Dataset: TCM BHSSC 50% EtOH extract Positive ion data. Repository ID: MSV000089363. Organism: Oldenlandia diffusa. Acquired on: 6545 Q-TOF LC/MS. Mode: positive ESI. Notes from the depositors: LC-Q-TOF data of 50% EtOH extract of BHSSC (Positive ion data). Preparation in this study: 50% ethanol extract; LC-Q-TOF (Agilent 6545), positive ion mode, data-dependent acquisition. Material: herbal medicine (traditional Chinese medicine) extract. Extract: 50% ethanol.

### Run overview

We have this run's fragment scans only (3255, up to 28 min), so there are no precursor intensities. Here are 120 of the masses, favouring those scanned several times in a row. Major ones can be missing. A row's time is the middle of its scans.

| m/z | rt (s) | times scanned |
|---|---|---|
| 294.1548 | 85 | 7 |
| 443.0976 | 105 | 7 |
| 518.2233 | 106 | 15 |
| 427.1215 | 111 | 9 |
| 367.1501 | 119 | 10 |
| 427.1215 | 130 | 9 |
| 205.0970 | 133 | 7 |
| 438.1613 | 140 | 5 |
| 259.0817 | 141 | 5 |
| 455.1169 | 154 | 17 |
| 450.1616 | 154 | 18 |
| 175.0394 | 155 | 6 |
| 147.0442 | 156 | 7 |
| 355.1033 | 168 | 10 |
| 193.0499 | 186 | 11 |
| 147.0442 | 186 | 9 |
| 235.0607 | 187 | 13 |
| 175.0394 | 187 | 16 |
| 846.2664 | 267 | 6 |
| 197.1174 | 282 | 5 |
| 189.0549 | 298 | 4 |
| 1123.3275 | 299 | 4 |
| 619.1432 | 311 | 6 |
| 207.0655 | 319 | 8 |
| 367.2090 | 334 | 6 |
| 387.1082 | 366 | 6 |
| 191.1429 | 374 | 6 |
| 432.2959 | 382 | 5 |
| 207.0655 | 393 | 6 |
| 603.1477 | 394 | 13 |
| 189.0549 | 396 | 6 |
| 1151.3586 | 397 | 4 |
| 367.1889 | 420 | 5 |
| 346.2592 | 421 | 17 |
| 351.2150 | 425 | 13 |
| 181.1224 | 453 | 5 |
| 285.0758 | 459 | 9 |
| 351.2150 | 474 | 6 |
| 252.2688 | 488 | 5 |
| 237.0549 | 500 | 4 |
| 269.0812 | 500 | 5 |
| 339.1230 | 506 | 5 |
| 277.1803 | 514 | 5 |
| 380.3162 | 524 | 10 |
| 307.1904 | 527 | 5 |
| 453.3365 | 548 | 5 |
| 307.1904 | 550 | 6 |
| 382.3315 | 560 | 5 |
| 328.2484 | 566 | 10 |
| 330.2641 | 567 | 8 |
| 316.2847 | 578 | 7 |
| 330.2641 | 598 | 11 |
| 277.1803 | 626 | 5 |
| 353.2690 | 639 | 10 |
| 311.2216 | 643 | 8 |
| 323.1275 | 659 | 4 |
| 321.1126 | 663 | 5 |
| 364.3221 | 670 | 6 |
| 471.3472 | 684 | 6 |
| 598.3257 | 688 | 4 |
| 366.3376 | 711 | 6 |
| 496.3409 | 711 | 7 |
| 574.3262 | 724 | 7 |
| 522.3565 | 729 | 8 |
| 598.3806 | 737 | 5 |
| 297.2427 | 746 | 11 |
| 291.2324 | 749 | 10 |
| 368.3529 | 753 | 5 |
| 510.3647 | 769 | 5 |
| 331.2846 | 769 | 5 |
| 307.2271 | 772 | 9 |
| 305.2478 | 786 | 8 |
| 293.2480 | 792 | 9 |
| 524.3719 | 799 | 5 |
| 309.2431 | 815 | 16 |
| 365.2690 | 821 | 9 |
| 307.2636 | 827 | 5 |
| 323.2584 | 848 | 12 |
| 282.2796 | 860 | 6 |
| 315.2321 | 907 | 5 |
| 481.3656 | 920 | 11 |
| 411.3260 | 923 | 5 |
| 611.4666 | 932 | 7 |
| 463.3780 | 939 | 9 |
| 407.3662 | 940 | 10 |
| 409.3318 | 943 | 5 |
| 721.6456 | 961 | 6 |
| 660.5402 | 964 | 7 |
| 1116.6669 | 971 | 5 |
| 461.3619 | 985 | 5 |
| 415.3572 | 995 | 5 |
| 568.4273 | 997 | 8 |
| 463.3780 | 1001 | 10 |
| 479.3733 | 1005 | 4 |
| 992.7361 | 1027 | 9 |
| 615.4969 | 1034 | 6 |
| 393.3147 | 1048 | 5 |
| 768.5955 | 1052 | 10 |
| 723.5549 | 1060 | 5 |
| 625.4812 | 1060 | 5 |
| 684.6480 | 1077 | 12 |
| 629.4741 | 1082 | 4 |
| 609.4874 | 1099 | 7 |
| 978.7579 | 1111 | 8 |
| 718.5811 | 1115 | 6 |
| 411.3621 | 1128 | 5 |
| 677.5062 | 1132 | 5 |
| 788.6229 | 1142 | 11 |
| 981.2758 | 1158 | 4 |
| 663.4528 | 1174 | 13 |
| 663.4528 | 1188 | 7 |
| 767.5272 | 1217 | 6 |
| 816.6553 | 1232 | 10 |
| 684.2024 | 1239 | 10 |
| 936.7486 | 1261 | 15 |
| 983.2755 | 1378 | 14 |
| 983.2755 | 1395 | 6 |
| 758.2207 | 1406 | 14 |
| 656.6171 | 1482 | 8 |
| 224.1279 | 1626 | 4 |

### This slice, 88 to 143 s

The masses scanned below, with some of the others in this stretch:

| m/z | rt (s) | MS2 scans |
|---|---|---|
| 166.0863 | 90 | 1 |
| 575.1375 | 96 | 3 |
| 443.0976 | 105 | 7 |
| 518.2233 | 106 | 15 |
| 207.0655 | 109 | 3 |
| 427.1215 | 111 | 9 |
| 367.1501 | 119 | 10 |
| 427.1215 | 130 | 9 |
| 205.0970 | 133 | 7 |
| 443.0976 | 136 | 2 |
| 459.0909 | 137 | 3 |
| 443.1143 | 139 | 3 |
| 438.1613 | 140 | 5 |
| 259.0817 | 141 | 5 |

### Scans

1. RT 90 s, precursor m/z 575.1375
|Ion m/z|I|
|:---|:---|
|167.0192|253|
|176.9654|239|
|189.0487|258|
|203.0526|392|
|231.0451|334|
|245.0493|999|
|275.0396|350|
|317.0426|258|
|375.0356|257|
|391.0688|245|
Best ion formula, uncertain: C25H28NaO14+. A better scan would help confirm this. Estimated probability 0.78.
Peak formulas, by exact mass: 176.9654 = C4HO8+; 203.0526 = C6H12NaO6+; 245.0493 = C6H13O10+; 275.0396 = C10H11O9+; 317.0426 = C17H10NaO5+; 375.0356 = C17H11O10+

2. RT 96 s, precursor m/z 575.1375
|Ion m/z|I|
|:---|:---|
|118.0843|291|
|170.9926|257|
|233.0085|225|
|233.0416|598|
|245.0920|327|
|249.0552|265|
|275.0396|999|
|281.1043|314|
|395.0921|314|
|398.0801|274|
Best ion formula, uncertain: C25H28NaO14+. Estimated probability 0.84.
Peak formulas, by exact mass: 233.0416 = C10H10NaO5+; 245.0920 = C16H14NaO+; 249.0552 = C16H9O3+; 275.0396 = C10H11O9+; 395.0921 = C16H20NaO10+; 398.0801 = C15H19NaO11+•

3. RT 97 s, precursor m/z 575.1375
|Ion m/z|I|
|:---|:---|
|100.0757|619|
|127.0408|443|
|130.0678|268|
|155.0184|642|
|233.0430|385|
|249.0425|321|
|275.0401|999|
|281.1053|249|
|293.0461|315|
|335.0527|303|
Best ion formula, uncertain: C25H28NaO14+. A better scan would help confirm this. Estimated probability 0.82.
Peak formulas, by exact mass: 233.0430 = C12H9O5+; 275.0401 = C10H11O9+; 293.0461 = C8H14NaO10+; 335.0527 = C17H12NaO6+

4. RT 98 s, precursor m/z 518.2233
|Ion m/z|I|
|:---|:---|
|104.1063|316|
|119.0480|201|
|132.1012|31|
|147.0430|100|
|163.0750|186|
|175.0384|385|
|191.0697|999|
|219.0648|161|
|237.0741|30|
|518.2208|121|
Likely formula C23H36NO12 ([M]+, ion C23H36NO12+). Estimated probability 0.88.
Peak formulas, by exact mass: 104.1063 = C5H14NO+; 119.0480 = C8H7O+; 147.0430 = C9H7O2+; 163.0750 = C10H11O2+; 175.0384 = C10H7O3+; 191.0697 = C11H11O3+; 219.0648 = C12H11O4+; 518.2208 = C23H36NO12+ (precursor)

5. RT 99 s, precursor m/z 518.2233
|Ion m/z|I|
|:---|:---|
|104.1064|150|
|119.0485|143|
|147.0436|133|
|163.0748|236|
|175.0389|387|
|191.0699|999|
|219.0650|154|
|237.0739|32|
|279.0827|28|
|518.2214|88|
Likely formula C23H36NO12 ([M]+, ion C23H36NO12+). Estimated probability 0.88.
Peak formulas, by exact mass: 104.1064 = C5H14NO+; 119.0485 = C8H7O+; 147.0436 = C9H7O2+; 163.0748 = C10H11O2+; 175.0389 = C10H7O3+; 191.0699 = C11H11O3+; 219.0650 = C12H11O4+; 518.2214 = C23H36NO12+ (precursor)

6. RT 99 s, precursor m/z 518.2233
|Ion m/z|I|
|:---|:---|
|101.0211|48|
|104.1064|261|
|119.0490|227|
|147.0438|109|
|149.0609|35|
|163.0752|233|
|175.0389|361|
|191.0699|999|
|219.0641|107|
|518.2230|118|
Likely formula C23H36NO12 ([M]+, ion C23H36NO12+). Estimated probability 0.88.
Peak formulas, by exact mass: 104.1064 = C5H14NO+; 119.0490 = C8H7O+; 147.0438 = C9H7O2+; 163.0752 = C10H11O2+; 175.0389 = C10H7O3+; 191.0699 = C11H11O3+; 219.0641 = C12H11O4+; 518.2230 = C23H36NO12+ (precursor)

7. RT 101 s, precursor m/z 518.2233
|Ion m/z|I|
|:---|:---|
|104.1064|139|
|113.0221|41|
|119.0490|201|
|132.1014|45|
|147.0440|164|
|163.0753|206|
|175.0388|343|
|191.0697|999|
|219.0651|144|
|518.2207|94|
Likely formula C23H36NO12 ([M]+, ion C23H36NO12+). Estimated probability 0.88.
Peak formulas, by exact mass: 104.1064 = C5H14NO+; 113.0221 = C5H5O3+; 119.0490 = C8H7O+; 132.1014 = C6H14NO2+; 147.0440 = C9H7O2+; 163.0753 = C10H11O2+; 175.0388 = C10H7O3+; 191.0697 = C11H11O3+; 219.0651 = C12H11O4+; 518.2207 = C23H36NO12+ (precursor)

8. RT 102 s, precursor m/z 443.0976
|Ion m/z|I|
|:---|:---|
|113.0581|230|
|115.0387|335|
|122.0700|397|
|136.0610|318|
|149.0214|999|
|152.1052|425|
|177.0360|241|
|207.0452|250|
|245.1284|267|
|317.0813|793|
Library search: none. No confident formula. Small ions: 122.0700 C6H8N3+, 115.0387 C5H7O3+.

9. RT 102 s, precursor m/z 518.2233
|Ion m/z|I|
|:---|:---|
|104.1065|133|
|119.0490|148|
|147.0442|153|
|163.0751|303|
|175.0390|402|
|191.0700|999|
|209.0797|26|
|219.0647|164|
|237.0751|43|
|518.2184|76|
Likely formula C23H36NO12 ([M]+, ion C23H36NO12+). Estimated probability 0.88.
Peak formulas, by exact mass: 104.1065 = C5H14NO+; 119.0490 = C8H7O+; 147.0442 = C9H7O2+; 163.0751 = C10H11O2+; 175.0390 = C10H7O3+; 191.0700 = C11H11O3+; 219.0647 = C12H11O4+; 237.0751 = C12H13O5+; 518.2184 = C23H36NO12+ (precursor)

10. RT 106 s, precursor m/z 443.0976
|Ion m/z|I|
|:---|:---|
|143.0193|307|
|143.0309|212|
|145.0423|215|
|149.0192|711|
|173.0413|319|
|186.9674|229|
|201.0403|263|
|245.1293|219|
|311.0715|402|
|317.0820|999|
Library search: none. No confident formula.

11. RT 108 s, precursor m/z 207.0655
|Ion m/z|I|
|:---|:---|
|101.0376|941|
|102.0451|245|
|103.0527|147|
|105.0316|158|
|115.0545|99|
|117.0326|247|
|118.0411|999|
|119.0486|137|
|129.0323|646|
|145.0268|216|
Likely formula C11H10O4 ([M+H]+, ion C11H11O4+). Estimated probability 0.91.
Peak formulas, by exact mass: 101.0376 = C8H5+; 102.0451 = C8H6+•; 115.0545 = C9H7+ loss of C2H4O4; 117.0326 = C8H5O+ loss of C3H6O3; 118.0411 = C8H6O+•; 119.0486 = C8H7O+ loss of C3H4O3; 129.0323 = C9H5O+ loss of C2H6O3

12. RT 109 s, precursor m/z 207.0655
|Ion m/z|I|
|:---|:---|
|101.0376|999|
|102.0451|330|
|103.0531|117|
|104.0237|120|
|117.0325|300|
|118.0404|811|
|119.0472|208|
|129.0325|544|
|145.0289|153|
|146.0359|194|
Level 3: related to the [M+H]+ ion of IsoFerulic acid, COc1ccc(C=CC(=O)O)cc1O, with +C (+12.0000 Da). That gives C11H10O4 ([M+H]+). The formula is firmer than the structure.
Peak formulas, by exact mass: 101.0376 = C8H5+; 102.0451 = C8H6+•; 103.0531 = C8H7+; 117.0325 = C8H5O+ loss of C3H6O3; 118.0404 = C8H6O+•; 129.0325 = C9H5O+ loss of C2H6O3; 145.0289 = C9H5O2+ loss of C2H6O2; 146.0359 = C9H6O2+•

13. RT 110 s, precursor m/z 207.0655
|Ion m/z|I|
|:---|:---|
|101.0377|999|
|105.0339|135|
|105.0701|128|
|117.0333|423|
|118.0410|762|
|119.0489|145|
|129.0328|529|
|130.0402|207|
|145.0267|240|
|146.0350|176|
Likely formula C11H10O4 ([M+H]+, ion C11H11O4+). Estimated probability 0.91.
Peak formulas, by exact mass: 101.0377 = C8H5+; 105.0339 = C7H5O+; 105.0701 = C8H9+; 117.0333 = C8H5O+ loss of C3H6O3; 118.0410 = C8H6O+•; 119.0489 = C8H7O+ loss of C3H4O3; 129.0328 = C9H5O+ loss of C2H6O3; 130.0402 = C9H6O+•; 146.0350 = C9H6O2+•

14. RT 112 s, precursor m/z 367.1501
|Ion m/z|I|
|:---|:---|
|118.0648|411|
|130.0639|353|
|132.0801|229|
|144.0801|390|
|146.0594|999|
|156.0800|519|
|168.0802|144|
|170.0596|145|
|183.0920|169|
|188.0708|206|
[M+H]+ of C17H22N2O7. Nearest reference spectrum 1-beta-D-Glucopyranosyl-L-tryptophan, NC(Cc1cn(C2OC(CO)C(O)C(O)C2O)c2ccccc12)C(=O)O; the fit is partial, so an isomer is as likely. (Nucleosides, nucleotides, and analogues / Nucleoside and nucleotide analogues).
Peak formulas, by exact mass: 118.0648 = C8H8N+; 130.0639 = C9H8N+; 132.0801 = C9H10N+; 144.0801 = C10H10N+; 146.0594 = C9H8NO+; 156.0800 = C11H10N+; 168.0802 = C12H10N+; 170.0596 = C11H8NO+; 183.0920 = C12H11N2+; 188.0708 = C11H10NO2+

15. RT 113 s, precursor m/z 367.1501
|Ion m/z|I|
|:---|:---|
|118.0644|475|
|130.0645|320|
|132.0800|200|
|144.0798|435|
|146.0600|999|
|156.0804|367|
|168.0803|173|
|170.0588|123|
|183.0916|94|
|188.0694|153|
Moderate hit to 1-beta-D-Glucopyranosyl-L-tryptophan, NC(Cc1cn(C2OC(CO)C(O)C(O)C2O)c2ccccc12)C(=O)O; C17H22N2O7 as [M+H]+. The formula is firmer than the structure. Compound class: Nucleosides, nucleotides, and analogues / Nucleoside and nucleotide analogues.
Peak formulas, by exact mass: 118.0644 = C8H8N+; 130.0645 = C9H8N+; 132.0800 = C9H10N+; 144.0798 = C10H10N+; 146.0600 = C9H8NO+; 156.0804 = C11H10N+; 168.0803 = C12H10N+; 170.0588 = C11H8NO+; 183.0916 = C12H11N2+; 188.0694 = C11H10NO2+

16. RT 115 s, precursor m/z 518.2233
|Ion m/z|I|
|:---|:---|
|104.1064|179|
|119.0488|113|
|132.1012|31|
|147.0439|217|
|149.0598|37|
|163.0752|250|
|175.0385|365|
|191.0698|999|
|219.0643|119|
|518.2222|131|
Likely formula C23H36NO12 ([M]+, ion C23H36NO12+). Estimated probability 0.88.
Peak formulas, by exact mass: 104.1064 = C5H14NO+; 119.0488 = C8H7O+; 147.0439 = C9H7O2+; 163.0752 = C10H11O2+; 175.0385 = C10H7O3+; 191.0698 = C11H11O3+; 219.0643 = C12H11O4+; 518.2222 = C23H36NO12+ (precursor)

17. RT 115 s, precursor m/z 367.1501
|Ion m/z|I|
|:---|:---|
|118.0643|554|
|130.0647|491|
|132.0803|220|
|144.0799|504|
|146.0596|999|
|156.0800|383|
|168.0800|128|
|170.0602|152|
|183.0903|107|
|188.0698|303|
Level 3: C17H22N2O7 | [M+H]+ | 1-beta-D-Glucopyranosyl-L-tryptophan or isomer | NC(Cc1cn(C2OC(CO)C(O)C(O)C2O)c2ccccc12)C(=O)O. Belongs to Nucleosides, nucleotides, and analogues / Nucleoside and nucleotide analogues.
Peak formulas, by exact mass: 118.0643 = C8H8N+; 130.0647 = C9H8N+; 132.0803 = C9H10N+; 144.0799 = C10H10N+; 146.0596 = C9H8NO+; 156.0800 = C11H10N+; 168.0800 = C12H10N+; 170.0602 = C11H8NO+; 183.0903 = C12H11N2+; 188.0698 = C11H10NO2+

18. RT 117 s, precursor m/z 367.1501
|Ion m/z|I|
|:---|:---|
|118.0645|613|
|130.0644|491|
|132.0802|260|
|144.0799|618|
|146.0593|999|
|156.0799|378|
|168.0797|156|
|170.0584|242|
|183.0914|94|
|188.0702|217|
[M+H]+ of C17H22N2O7. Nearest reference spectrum 1-beta-D-Glucopyranosyl-L-tryptophan, NC(Cc1cn(C2OC(CO)C(O)C(O)C2O)c2ccccc12)C(=O)O; the fit is partial, so an isomer is as likely. (Nucleoside and nucleotide analogues).
Peak formulas, by exact mass: 118.0645 = C8H8N+; 130.0644 = C9H8N+; 132.0802 = C9H10N+; 144.0799 = C10H10N+; 146.0593 = C9H8NO+; 156.0799 = C11H10N+; 168.0797 = C12H10N+; 170.0584 = C11H8NO+; 183.0914 = C12H11N2+; 188.0702 = C11H10NO2+

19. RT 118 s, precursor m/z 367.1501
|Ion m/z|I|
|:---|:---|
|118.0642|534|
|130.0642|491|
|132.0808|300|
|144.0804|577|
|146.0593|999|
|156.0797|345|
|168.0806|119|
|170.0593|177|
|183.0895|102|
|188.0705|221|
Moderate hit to 1-beta-D-Glucopyranosyl-L-tryptophan, c12ccccc1c(CC(N)C(=O)O)cn2C1OC(CO)C(O)C(O)C1O; C17H22N2O7 as [M+H]+. The formula is firmer than the structure. Class: Nucleosides, nucleotides, and analogues / Nucleoside and nucleotide analogues.
Peak formulas, by exact mass: 118.0642 = C8H8N+; 130.0642 = C9H8N+; 132.0808 = C9H10N+; 144.0804 = C10H10N+; 146.0593 = C9H8NO+; 156.0797 = C11H10N+; 168.0806 = C12H10N+; 170.0593 = C11H8NO+; 188.0705 = C11H10NO2+

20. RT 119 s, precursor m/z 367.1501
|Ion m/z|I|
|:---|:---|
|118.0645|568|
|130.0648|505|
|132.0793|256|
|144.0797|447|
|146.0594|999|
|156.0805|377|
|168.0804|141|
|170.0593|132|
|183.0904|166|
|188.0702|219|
[M+H]+ of C17H22N2O7. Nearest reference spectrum 1-beta-D-Glucopyranosyl-L-tryptophan, NC(Cc1cn(C2OC(CO)C(O)C(O)C2O)c2ccccc12)C(=O)O; the fit is partial, so an isomer is as likely. (Nucleosides, nucleotides, and analogues > Nucleoside and nucleotide analogues).
Peak formulas, by exact mass: 118.0645 = C8H8N+; 130.0648 = C9H8N+; 144.0797 = C10H10N+; 146.0594 = C9H8NO+; 156.0805 = C11H10N+; 168.0804 = C12H10N+; 170.0593 = C11H8NO+; 183.0904 = C12H11N2+; 188.0702 = C11H10NO2+

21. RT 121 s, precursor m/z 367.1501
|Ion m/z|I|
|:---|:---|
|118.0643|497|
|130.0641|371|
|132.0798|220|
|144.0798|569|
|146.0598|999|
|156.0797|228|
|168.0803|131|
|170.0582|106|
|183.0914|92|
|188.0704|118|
Formula C17H22N2O7, ion [M+H]+. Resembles 1-beta-D-Glucopyranosyl-L-tryptophan (NC(Cc1cn(C2OC(CO)C(O)C(O)C2O)c2ccccc12)C(=O)O) but not peak for peak; possibly an isomer. Compound class: Nucleosides, nucleotides, and analogues > Nucleoside and nucleotide analogues.
Peak formulas, by exact mass: 118.0643 = C8H8N+; 130.0641 = C9H8N+; 132.0798 = C9H10N+; 144.0798 = C10H10N+; 146.0598 = C9H8NO+; 156.0797 = C11H10N+; 168.0803 = C12H10N+; 183.0914 = C12H11N2+; 188.0704 = C11H10NO2+

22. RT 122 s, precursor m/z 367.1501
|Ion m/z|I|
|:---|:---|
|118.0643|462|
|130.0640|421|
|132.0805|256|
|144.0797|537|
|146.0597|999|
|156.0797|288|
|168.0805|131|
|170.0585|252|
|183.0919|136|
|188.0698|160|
C17H22N2O7, [M+H]+: 1-beta-D-Glucopyranosyl-L-tryptophan or an isomer (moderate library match). NC(Cc1cn(C2OC(CO)C(O)C(O)C2O)c2ccccc12)C(=O)O. Compound class: Nucleoside and nucleotide analogues.
Peak formulas, by exact mass: 118.0643 = C8H8N+; 130.0640 = C9H8N+; 132.0805 = C9H10N+; 144.0797 = C10H10N+; 146.0597 = C9H8NO+; 156.0797 = C11H10N+; 168.0805 = C12H10N+; 170.0585 = C11H8NO+; 183.0919 = C12H11N2+; 188.0698 = C11H10NO2+

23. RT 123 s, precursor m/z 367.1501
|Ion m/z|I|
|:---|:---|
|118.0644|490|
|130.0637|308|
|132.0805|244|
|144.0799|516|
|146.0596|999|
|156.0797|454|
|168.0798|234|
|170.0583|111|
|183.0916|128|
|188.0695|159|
Tentative: 1-beta-D-Glucopyranosyl-L-tryptophan (C17H22N2O7, [M+H]+), NC(Cc1cn(C2OC(CO)C(O)C(O)C2O)c2ccccc12)C(=O)O, or a close isomer. Class: Nucleosides, nucleotides, and analogues / Nucleoside and nucleotide analogues.
Peak formulas, by exact mass: 118.0644 = C8H8N+; 132.0805 = C9H10N+; 144.0799 = C10H10N+; 146.0596 = C9H8NO+; 156.0797 = C11H10N+; 168.0798 = C12H10N+; 183.0916 = C12H11N2+; 188.0695 = C11H10NO2+

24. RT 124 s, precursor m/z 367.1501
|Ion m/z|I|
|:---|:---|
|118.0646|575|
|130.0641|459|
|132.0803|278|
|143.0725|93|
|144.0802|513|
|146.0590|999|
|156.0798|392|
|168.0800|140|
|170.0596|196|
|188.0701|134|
C17H22N2O7, [M+H]+: 1-beta-D-Glucopyranosyl-L-tryptophan or an isomer (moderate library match). NC(Cc1cn(C2OC(CO)C(O)C(O)C2O)c2ccccc12)C(=O)O. Belongs to Nucleoside and nucleotide analogues.
Peak formulas, by exact mass: 118.0646 = C8H8N+; 130.0641 = C9H8N+; 132.0803 = C9H10N+; 144.0802 = C10H10N+; 146.0590 = C9H8NO+; 156.0798 = C11H10N+; 168.0800 = C12H10N+; 170.0596 = C11H8NO+; 188.0701 = C11H10NO2+

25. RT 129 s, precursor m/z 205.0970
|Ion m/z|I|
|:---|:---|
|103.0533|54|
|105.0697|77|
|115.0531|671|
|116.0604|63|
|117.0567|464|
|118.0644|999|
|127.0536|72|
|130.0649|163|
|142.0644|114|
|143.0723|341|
Level 2: Tryptophan | C11H12N2O2 | [M+H]+ | NC(Cc1c[nH]c2ccccc12)C(=O)O. Compound class: Indoles and derivatives.
Peak formulas, by exact mass: 103.0533 = C8H7+; 105.0697 = C8H9+; 115.0531 = C9H7+ loss of C2H6N2O2; 117.0567 = C8H7N+•; 118.0644 = C8H8N+ (*c1c[nH]c2ccccc12); 127.0536 = C10H7+ loss of CH6N2O2; 130.0649 = C9H8N+ indolylmethyl (quinolinium); 142.0644 = C10H8N+ loss of CH5NO2; 143.0723 = C10H9N+•

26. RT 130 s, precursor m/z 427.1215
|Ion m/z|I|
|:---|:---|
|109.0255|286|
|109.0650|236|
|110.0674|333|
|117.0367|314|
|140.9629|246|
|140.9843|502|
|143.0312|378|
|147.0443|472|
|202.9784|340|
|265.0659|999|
Likely formula C17H24O11 ([M+Na]+, ion C17H24NaO11+). A better scan would help confirm this. Estimated probability 0.74.
Peak formulas, by exact mass: 109.0255 = C4H6NaO2+; 109.0650 = C7H9O+; 143.0312 = C4H8NaO4+; 147.0443 = C9H7O2+; 202.9784 = C4H4NaO8+; 265.0659 = C11H14NaO6+

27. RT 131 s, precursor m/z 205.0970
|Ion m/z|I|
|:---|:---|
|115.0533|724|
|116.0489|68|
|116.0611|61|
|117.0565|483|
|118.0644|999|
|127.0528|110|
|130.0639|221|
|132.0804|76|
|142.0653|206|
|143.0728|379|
Level 2: Tryptophan | C11H12N2O2 | [M+H]+ | NC(Cc1c[nH]c2ccccc12)C(=O)O. Compound class: Indoles and derivatives.
Peak formulas, by exact mass: 115.0533 = C9H7+ loss of C2H6N2O2; 117.0565 = C8H7N+•; 118.0644 = C8H8N+ (*c1c[nH]c2ccccc12); 127.0528 = C10H7+ loss of CH6N2O2; 130.0639 = C9H8N+ indolylmethyl (quinolinium); 132.0804 = C9H10N+ (*Cc1c[nH]c2ccccc12); 142.0653 = C10H8N+ loss of CH5NO2; 143.0728 = C10H9N+•

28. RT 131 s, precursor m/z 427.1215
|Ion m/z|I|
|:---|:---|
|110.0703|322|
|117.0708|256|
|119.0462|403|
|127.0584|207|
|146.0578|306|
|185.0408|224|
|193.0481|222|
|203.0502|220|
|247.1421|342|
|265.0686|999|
Likely formula C17H24O11 ([M+Na]+, ion C17H24NaO11+). A better scan would help confirm this. Estimated probability 0.76.
Peak formulas, by exact mass: 119.0462 = C6H8NaO+; 185.0408 = C6H10NaO5+; 193.0481 = C10H9O4+

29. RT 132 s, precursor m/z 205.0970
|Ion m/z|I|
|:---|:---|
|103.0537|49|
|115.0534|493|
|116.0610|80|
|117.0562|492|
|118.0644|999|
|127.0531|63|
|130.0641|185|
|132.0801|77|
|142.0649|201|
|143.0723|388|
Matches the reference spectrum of Tryptophan. Formula C11H12N2O2, ion [M+H]+, structure NC(Cc1c[nH]c2ccccc12)C(=O)O. Belongs to Organoheterocyclic compounds > Indoles and derivatives.
Peak formulas, by exact mass: 103.0537 = C8H7+; 115.0534 = C9H7+ loss of C2H6N2O2; 117.0562 = C8H7N+•; 118.0644 = C8H8N+ (*c1c[nH]c2ccccc12); 127.0531 = C10H7+ loss of CH6N2O2; 130.0641 = C9H8N+ indolylmethyl (quinolinium); 132.0801 = C9H10N+ (*Cc1c[nH]c2ccccc12); 142.0649 = C10H8N+ loss of CH5NO2; 143.0723 = C10H9N+•

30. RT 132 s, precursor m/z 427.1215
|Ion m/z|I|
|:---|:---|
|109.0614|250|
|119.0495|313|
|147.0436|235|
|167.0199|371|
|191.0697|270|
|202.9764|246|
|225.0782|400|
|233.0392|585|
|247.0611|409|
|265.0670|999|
Best ion formula, uncertain: C17H24NaO11+. A better scan would help confirm this.

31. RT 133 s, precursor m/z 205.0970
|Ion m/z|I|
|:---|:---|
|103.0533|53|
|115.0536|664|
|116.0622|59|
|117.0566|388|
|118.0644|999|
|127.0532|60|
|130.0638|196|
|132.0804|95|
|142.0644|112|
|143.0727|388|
Level 2: Tryptophan | C11H12N2O2 | [M+H]+ | NC(Cc1c[nH]c2ccccc12)C(=O)O. Class: Organoheterocyclic compounds / Indoles and derivatives.
Peak formulas, by exact mass: 103.0533 = C8H7+; 115.0536 = C9H7+ loss of C2H6N2O2; 117.0566 = C8H7N+•; 118.0644 = C8H8N+ (*c1c[nH]c2ccccc12); 127.0532 = C10H7+ loss of CH6N2O2; 130.0638 = C9H8N+ indolylmethyl (quinolinium); 132.0804 = C9H10N+ (*Cc1c[nH]c2ccccc12); 142.0644 = C10H8N+ loss of CH5NO2; 143.0727 = C10H9N+•

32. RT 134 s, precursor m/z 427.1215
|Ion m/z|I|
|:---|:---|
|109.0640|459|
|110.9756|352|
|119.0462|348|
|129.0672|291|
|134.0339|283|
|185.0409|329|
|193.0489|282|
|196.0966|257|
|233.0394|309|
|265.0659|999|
Likely formula C17H24O11 ([M+Na]+, ion C17H24NaO11+). A better scan would help confirm this. Estimated probability 0.76.
Peak formulas, by exact mass: 109.0640 = C7H9O+; 119.0462 = C6H8NaO+; 185.0409 = C6H10NaO5+; 193.0489 = C10H9O4+; 265.0659 = C11H14NaO6+

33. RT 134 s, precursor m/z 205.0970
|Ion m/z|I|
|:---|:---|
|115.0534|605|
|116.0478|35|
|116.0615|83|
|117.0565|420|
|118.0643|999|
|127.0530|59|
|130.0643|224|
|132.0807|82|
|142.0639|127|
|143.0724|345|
Neutral formula C11H12N2O2 ([M+H]+); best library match Tryptophan, SMILES NC(Cc1c[nH]c2ccccc12)C(=O)O. Class: Organoheterocyclic compounds > Indoles and derivatives.
Peak formulas, by exact mass: 115.0534 = C9H7+ loss of C2H6N2O2; 117.0565 = C8H7N+•; 118.0643 = C8H8N+ (*c1c[nH]c2ccccc12); 127.0530 = C10H7+ loss of CH6N2O2; 130.0643 = C9H8N+ indolylmethyl (quinolinium); 132.0807 = C9H10N+ (*Cc1c[nH]c2ccccc12); 142.0639 = C10H8N+ loss of CH5NO2; 143.0724 = C10H9N+•

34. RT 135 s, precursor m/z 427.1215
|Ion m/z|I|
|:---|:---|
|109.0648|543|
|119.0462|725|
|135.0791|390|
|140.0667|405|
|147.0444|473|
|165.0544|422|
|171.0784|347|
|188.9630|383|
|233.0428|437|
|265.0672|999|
Likely formula C17H24O11 ([M+Na]+, ion C17H24NaO11+). Estimated probability 0.82.
Peak formulas, by exact mass: 109.0648 = C7H9O+; 119.0462 = C6H8NaO+; 135.0791 = C9H11O+; 147.0444 = C9H7O2+; 165.0544 = C9H9O3+; 171.0784 = C10H12NaO+; 233.0428 = C12H9O5+; 265.0672 = C11H14NaO6+

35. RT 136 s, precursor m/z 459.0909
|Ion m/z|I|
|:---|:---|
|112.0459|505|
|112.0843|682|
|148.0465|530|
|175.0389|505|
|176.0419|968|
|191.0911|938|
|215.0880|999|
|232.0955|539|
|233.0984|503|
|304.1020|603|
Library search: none. No confident formula.

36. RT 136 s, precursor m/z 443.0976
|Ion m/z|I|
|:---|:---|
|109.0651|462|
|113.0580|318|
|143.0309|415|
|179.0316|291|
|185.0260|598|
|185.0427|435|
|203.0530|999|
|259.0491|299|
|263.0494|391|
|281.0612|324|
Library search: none. No confident formula. Small ions: 109.0651 C7H9O+.

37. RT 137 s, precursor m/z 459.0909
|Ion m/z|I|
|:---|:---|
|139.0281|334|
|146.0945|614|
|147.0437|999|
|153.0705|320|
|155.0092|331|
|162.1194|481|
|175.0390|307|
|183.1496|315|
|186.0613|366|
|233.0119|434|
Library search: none. No confident formula.

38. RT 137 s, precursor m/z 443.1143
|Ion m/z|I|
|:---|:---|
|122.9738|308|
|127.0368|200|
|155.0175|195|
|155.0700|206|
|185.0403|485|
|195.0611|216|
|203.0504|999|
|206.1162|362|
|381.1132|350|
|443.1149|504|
Best ion formula, uncertain: C17H24NaO12+. Another ion of the same compound would help confirm this.

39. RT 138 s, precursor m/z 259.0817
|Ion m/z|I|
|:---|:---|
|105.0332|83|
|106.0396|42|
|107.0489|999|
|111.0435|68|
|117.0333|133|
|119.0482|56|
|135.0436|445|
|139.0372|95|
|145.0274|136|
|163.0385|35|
Likely formula C11H14O7 ([M+H]+, ion C11H15O7+). Estimated probability 0.98.
Peak formulas, by exact mass: 105.0332 = C7H5O+; 107.0489 = C7H7O+; 111.0435 = C6H7O2+; 117.0333 = C8H5O+; 119.0482 = C8H7O+; 135.0436 = C8H7O2+; 145.0274 = C9H5O2+

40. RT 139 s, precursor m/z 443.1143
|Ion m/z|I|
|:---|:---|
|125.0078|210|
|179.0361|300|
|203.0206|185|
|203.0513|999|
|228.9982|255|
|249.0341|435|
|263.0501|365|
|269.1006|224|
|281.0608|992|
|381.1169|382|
Likely formula C17H24O12 ([M+Na]+, ion C17H24NaO12+). Another ion of the same compound would help confirm this. Estimated probability 0.82.
Peak formulas, by exact mass: 203.0513 = C6H12NaO6+; 228.9982 = C8H5O8+; 263.0501 = C11H12NaO6+; 269.1006 = C13H17O6+; 281.0608 = C11H14NaO7+

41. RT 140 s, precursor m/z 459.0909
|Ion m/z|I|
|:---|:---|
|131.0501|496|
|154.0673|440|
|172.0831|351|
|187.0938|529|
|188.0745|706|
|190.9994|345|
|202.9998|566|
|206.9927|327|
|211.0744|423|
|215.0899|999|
Elutes with scan 40, and the two masses fit one molecule, C17H24O12, as [M+Na]+ there and [M+K]+ here. Without that clue: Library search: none. No confident formula.

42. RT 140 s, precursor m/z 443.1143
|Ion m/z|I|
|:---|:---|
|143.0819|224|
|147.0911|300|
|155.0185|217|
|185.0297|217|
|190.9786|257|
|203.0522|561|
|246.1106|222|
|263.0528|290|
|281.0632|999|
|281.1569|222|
Likely formula C17H24O12 ([M+Na]+, ion C17H24NaO12+). Another ion of the same compound would help confirm this. Estimated probability 0.84.
Peak formulas, by exact mass: 203.0522 = C6H12NaO6+; 263.0528 = C11H12NaO6+; 281.0632 = C11H14NaO7+

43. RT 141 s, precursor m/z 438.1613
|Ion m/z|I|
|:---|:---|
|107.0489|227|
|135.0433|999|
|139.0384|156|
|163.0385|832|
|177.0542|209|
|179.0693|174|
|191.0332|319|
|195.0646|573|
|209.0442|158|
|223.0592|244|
Appears at about the same time as scan 40, and together they fit one molecule, C17H24O12, as [M+Na]+ there and [M+NH4]+ here. The ion is then C17H28NO12+.
Peak formulas, by exact mass: 107.0489 = C7H7O+; 135.0433 = C8H7O2+; 139.0384 = C7H7O3+; 163.0385 = C9H7O3+; 177.0542 = C10H9O3+; 179.0693 = C10H11O3+; 191.0332 = C10H7O4+; 195.0646 = C10H11O4+; 209.0442 = C10H9O5+; 223.0592 = C11H11O5+

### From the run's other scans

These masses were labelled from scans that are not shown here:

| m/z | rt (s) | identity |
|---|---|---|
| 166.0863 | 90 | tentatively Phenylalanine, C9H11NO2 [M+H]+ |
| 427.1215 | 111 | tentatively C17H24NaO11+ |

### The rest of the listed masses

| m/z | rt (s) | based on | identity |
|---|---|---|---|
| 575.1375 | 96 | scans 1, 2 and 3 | tentatively C25H28NaO14+ |
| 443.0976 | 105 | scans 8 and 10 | unassigned |
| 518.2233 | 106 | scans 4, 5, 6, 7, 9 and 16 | probably C23H36NO12 [M]+ |
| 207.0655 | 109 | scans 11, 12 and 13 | probably C11H10O4 [M+H]+ |
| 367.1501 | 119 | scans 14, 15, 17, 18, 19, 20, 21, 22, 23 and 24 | tentatively 1-beta-D-Glucopyranosyl-L-tryptophan or an isomer, C17H22N2O7 [M+H]+ |
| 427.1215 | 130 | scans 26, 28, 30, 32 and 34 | probably C17H24O11 [M+Na]+ |
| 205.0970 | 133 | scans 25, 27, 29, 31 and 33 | putatively Tryptophan, C11H12N2O2 [M+H]+ |
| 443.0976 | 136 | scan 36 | unassigned |
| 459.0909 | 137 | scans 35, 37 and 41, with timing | probably [M+K]+ of the molecule that gives 438.1613 (C17H24O12) |
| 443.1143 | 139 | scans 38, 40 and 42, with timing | probably [M+Na]+ of the molecule that gives 438.1613 (C17H24O12) |
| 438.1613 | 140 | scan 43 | probably C17H24O12 [M+NH4]+ |
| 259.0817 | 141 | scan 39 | probably C11H14O7 [M+H]+ |

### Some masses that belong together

- At 140 s, 3 masses probably come from one molecule, C17H24O12: 438.1613 [M+NH4]+, 443.1143 [M+Na]+ and 459.0909 [M+K]+.